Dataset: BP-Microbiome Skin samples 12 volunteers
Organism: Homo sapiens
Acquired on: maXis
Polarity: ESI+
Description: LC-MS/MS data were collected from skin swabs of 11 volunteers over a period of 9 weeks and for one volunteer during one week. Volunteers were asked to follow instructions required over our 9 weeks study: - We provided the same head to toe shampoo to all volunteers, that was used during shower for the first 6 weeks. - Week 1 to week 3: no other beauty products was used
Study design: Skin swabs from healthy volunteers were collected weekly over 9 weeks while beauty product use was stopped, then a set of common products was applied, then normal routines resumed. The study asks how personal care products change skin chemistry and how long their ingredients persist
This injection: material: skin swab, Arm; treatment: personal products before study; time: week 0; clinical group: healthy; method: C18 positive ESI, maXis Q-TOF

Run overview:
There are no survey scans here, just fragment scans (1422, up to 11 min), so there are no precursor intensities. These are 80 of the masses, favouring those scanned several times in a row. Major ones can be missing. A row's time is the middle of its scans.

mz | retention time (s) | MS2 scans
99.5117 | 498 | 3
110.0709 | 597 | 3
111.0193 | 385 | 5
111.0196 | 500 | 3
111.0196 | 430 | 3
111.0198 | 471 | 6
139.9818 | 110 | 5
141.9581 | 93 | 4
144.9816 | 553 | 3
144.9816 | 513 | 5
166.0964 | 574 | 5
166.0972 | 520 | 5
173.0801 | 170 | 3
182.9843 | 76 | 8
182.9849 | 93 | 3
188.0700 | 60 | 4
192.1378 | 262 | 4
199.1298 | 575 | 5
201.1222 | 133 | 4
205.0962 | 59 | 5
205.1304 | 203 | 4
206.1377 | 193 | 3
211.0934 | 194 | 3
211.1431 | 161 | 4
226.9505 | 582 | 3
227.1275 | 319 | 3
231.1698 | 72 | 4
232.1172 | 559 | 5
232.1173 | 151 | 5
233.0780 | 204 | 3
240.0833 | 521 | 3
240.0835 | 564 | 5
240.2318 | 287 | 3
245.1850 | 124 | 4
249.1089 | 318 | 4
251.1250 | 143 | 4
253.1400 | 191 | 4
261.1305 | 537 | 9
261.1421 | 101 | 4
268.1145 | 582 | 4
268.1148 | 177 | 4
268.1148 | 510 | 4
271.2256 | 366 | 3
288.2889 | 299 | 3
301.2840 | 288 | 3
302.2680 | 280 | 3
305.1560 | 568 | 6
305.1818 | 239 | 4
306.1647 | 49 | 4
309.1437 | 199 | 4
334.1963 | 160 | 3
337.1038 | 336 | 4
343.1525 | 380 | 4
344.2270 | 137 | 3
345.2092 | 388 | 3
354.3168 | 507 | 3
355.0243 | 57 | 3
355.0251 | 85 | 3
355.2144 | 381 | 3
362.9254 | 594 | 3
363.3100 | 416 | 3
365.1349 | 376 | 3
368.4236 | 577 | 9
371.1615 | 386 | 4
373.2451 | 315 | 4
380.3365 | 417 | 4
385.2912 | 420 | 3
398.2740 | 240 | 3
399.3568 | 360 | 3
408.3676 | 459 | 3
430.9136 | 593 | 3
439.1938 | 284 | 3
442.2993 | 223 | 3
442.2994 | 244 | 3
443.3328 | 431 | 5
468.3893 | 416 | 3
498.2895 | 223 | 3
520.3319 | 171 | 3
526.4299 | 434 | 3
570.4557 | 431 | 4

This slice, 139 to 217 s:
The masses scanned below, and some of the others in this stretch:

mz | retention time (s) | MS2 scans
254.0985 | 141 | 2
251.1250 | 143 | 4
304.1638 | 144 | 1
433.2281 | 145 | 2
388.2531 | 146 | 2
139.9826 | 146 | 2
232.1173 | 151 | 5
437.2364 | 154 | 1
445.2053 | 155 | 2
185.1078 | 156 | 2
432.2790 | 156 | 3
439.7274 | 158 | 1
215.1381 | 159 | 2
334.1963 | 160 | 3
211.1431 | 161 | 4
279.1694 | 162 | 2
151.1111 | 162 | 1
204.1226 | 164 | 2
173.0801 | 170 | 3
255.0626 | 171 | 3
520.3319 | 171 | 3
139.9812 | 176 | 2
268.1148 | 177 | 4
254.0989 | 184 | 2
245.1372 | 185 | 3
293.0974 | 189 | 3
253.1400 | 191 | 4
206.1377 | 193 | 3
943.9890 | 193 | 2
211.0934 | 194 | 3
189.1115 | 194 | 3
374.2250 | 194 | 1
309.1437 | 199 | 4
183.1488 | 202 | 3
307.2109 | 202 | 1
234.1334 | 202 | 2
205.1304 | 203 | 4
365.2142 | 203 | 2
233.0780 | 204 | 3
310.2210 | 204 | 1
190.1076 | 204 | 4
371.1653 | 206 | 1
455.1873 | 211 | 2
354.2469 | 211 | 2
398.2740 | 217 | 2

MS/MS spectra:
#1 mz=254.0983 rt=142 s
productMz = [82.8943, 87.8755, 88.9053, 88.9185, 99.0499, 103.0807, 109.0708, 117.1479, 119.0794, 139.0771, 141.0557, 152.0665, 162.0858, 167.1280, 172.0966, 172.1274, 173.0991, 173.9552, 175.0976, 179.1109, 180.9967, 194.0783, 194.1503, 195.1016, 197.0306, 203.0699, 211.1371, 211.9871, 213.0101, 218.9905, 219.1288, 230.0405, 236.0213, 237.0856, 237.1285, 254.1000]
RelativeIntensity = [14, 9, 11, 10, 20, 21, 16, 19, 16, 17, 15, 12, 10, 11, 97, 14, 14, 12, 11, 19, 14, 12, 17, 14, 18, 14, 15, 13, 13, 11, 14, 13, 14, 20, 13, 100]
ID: Ion formula probably C10H17NNaO5+. Another ion of the same compound would help confirm this.

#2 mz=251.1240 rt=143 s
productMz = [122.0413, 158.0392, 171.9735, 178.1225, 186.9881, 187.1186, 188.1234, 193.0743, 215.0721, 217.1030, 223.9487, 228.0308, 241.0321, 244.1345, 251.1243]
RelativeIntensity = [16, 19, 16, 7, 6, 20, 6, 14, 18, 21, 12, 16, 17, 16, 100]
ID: Ion formula probably C12H20NaO4+. This scan alone may not settle the call. Much of the strong signal is not assigned to this ion.

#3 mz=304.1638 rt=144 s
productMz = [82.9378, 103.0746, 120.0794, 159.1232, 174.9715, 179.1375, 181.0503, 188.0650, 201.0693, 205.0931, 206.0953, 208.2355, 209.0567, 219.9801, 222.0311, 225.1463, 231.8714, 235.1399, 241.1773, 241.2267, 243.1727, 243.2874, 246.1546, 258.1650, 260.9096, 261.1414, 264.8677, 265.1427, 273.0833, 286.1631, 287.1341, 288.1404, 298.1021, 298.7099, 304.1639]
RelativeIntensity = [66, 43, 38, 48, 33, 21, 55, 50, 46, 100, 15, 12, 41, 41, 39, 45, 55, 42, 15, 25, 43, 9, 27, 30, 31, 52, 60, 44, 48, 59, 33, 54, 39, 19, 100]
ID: Ion formula probably C16H22N3O3+. This scan alone may not settle the call. Much of the strong signal is not assigned to this ion.

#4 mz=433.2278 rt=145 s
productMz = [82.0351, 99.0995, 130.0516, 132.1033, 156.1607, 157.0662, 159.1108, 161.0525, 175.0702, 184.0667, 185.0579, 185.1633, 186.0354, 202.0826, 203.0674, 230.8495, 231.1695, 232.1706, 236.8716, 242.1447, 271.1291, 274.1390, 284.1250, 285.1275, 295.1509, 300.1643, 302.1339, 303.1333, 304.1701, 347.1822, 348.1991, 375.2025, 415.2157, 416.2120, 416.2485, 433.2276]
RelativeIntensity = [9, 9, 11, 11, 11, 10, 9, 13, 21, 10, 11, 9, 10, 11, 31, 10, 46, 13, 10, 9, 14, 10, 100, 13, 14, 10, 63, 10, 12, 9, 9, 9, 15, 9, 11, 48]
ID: Neutral losses: H2O to 415.2157. No formula scored well. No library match.

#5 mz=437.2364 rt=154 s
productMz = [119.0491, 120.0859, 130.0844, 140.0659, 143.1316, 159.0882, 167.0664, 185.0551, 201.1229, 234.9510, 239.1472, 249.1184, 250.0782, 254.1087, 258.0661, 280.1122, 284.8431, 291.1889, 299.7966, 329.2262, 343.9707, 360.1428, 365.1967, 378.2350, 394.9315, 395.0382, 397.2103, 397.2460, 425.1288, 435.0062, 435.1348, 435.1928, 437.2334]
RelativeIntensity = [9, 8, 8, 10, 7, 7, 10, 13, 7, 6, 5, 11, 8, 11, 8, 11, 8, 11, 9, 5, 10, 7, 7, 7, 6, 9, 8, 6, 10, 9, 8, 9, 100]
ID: Ion formula C18H38NaO10+; adduct and structure open. Another ion of the same compound would help confirm this.

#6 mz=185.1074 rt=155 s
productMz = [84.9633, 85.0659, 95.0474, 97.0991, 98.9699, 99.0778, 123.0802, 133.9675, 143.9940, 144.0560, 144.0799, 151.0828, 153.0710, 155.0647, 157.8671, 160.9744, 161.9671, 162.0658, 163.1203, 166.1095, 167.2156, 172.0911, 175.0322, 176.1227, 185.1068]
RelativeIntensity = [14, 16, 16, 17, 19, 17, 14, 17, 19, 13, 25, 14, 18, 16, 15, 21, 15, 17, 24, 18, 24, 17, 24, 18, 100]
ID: Ion formula probably C12H13N2+. Much of the strong signal is not assigned to this ion.

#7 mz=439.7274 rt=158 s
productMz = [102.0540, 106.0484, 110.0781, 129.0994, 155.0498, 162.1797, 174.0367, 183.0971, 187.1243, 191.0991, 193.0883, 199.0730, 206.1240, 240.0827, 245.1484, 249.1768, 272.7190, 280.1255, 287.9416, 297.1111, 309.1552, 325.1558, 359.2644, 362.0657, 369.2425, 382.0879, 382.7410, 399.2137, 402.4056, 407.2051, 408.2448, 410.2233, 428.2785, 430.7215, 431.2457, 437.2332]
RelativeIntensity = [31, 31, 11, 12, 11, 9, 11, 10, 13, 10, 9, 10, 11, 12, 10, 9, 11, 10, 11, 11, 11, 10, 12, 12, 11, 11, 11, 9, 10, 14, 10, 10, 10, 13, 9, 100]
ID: Low-mass fragments fit 106.0484 C3H8NO3+, 102.0540 C4H8NO2+. No formula scored well. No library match.

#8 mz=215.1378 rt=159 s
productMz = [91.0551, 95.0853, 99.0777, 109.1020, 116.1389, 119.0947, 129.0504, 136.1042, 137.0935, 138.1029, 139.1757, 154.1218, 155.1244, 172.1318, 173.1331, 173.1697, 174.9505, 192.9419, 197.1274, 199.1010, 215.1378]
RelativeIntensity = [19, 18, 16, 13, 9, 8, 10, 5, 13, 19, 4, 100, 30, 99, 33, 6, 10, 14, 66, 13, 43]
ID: C10H19N2O3+; most likely C10H18N2O3 as [M+H]+. No structure assigned.
Chance of each structure for C10H18N2O3 [M+H]+:
Dethiobiotin, CC1NC(=O)NC1CCCCCC(=O)O, p=0.37
2-[1-[(carbamoylamino)methyl]cyclohexyl]acetic acid, NC(=O)NCC1(CC(=O)O)CCCCC1, p=0.16
not listed, p=0.47
Peak assignments:
91.0551: C7H7+
95.0853: C7H11+ (C3H8N2O3 lost)
109.1020: C8H13+ (C2H6N2O3 lost)
154.1218: C9H16NO+ (CH3NO2 lost)
172.1318: C9H18NO2+ (HNCO lost)
197.1274: C10H17N2O2+ (H2O lost)
215.1378: precursor

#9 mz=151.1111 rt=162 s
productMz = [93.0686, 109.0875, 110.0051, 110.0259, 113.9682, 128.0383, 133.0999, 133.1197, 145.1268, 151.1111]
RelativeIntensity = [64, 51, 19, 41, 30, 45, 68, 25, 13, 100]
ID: Ion formula probably C10H15O+.

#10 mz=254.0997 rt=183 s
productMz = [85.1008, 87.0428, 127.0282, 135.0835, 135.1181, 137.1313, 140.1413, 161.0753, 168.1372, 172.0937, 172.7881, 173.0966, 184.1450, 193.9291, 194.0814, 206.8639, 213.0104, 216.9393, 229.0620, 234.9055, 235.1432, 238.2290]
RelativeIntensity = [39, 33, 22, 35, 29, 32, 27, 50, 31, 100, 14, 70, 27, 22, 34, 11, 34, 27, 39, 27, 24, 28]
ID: Low-mass fragments fit 87.0428 C4H7O2+, 85.1008 C6H13+. No formula scored well. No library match.

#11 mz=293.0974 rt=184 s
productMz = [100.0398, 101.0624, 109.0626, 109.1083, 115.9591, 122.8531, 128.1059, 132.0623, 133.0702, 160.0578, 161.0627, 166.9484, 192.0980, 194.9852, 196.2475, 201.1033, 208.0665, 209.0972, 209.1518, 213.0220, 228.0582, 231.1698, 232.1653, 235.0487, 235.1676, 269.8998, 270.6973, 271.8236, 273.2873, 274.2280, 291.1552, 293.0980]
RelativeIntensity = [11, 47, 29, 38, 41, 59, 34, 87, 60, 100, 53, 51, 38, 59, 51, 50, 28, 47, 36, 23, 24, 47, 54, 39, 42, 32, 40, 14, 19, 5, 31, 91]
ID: Ion formula probably C10H17N2O8+. This scan alone may not settle the call. Much of the strong signal is not assigned to this ion.

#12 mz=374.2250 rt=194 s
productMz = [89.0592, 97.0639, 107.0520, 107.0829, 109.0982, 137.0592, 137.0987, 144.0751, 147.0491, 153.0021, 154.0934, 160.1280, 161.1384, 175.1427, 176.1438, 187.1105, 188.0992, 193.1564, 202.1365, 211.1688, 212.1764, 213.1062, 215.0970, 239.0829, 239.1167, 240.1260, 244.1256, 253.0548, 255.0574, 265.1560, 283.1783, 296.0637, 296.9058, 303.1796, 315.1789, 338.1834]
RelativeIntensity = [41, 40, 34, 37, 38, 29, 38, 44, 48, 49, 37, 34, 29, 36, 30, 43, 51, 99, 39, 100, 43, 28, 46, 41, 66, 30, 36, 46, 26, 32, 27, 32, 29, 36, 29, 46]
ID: Ion formula probably C19H33O7+. What was isolated is the M+1 isotope of that ion.

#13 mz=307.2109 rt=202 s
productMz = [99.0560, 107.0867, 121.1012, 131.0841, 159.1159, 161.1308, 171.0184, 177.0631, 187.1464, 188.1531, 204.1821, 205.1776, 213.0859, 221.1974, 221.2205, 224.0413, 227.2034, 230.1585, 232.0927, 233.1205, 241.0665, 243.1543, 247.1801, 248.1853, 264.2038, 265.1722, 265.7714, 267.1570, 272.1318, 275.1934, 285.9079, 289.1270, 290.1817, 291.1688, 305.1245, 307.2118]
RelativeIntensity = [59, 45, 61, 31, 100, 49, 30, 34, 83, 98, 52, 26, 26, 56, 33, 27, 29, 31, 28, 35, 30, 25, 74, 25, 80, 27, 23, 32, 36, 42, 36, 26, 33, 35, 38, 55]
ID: Neutral losses: HNCO to 264.2038. Low-mass fragments fit 121.1012 C9H13+, 107.0867 C8H11+, 99.0560 C4H7N2O+. Ranked ion formulas (unconfirmed): C16H27N4O2+ 0.49. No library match.

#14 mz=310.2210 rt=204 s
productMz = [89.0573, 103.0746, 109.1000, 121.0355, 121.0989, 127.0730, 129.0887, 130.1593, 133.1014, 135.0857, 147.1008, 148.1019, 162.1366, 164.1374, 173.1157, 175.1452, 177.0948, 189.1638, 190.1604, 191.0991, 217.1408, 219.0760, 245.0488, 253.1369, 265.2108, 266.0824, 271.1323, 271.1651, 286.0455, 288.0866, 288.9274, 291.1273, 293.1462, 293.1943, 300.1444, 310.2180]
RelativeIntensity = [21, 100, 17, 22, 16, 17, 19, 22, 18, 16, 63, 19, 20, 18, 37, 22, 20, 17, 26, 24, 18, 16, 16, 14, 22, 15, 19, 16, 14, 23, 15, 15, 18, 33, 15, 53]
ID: Neutral losses: NH3 to 293.1943, C6H12O6 to 130.1593. Low-mass fragments fit 133.1014 C10H13+, 130.1593 C8H20N+. Ranked ion formulas (unconfirmed): C14H32NO6+ 0.41. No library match.

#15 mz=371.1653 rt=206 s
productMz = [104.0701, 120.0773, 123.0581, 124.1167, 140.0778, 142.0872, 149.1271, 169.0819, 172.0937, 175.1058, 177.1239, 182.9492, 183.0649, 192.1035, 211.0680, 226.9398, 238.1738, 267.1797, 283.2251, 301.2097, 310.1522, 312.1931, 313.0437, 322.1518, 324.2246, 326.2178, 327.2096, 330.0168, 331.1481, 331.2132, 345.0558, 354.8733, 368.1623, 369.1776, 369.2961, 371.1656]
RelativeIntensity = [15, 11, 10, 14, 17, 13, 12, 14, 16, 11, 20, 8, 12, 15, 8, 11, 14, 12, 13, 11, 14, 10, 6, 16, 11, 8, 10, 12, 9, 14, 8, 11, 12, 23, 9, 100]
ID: Low-mass fragments fit 149.1271 C6H17N2O2+, 142.0872 C7H12NO2+, 104.0701 C4H10NO2+. No formula scored well. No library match.

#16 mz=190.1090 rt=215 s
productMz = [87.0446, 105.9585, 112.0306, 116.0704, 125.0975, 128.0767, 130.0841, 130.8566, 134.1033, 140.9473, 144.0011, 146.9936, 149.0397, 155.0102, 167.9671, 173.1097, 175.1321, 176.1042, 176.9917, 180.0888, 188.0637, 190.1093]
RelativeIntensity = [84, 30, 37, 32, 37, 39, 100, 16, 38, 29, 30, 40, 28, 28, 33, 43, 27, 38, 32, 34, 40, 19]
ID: Ion formula probably C8H16NO4+. This scan alone may not settle the call. Much of the strong signal is not assigned to this ion.

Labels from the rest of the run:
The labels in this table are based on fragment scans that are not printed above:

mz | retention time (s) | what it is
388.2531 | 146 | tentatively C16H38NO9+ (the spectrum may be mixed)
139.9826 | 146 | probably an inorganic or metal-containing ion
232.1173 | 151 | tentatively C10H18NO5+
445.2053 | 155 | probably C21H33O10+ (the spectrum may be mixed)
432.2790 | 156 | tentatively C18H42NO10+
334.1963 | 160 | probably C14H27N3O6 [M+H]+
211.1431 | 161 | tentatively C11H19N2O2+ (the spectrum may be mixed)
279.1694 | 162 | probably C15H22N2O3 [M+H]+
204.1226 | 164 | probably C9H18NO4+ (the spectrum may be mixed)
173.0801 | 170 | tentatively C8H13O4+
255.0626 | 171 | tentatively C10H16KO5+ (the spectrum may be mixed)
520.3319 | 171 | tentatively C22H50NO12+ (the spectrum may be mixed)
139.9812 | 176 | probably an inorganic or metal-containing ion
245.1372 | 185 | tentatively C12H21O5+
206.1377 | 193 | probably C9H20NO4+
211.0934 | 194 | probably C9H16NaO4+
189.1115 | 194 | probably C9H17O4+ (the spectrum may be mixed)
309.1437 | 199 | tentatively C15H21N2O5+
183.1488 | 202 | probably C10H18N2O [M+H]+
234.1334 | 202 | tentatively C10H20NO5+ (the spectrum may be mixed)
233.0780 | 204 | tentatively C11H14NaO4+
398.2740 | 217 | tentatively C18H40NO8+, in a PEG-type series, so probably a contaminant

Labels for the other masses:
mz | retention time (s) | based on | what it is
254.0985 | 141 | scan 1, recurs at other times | tentatively C10H17NNaO5+ (perhaps background, or a peak's tail)
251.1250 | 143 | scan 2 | tentatively C12H20NaO4+ (the spectrum may be mixed)
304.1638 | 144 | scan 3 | tentatively C16H22N3O3+ (the spectrum may be mixed)
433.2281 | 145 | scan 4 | unknown
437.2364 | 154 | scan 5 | probably C18H38NaO10+
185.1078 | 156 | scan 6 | tentatively C12H13N2+ (the spectrum may be mixed)
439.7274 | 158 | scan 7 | unknown
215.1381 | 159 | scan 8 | probably C10H18N2O3 [M+H]+
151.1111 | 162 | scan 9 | tentatively C10H15O+
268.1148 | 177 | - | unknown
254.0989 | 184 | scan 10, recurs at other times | unknown (perhaps background, or a peak's tail)
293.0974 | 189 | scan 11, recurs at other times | tentatively C10H17N2O8+ (the spectrum may be mixed) (perhaps background, or a peak's tail)
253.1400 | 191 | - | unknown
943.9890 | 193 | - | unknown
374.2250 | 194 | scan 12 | perhaps an isotope peak of C19H33O7+
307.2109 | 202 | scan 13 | unknown
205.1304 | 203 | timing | probably [M+Na]+ of the molecule that gives 183.1488 (C10H18N2O)
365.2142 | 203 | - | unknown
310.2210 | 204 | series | likely an ethoxylated polymer, one of a series 44.026 Da apart in neutral mass
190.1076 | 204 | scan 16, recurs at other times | tentatively C8H16NO4+ (the spectrum may be mixed) (perhaps background, or a peak's tail)
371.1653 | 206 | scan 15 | unknown
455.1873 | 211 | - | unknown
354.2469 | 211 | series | likely an ethoxylated polymer, one of a series 44.026 Da apart in neutral mass

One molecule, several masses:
- At 202 s, 2 masses probably come from one molecule, C10H18N2O: 183.1488 [M+H]+ and 205.1304 [M+Na]+.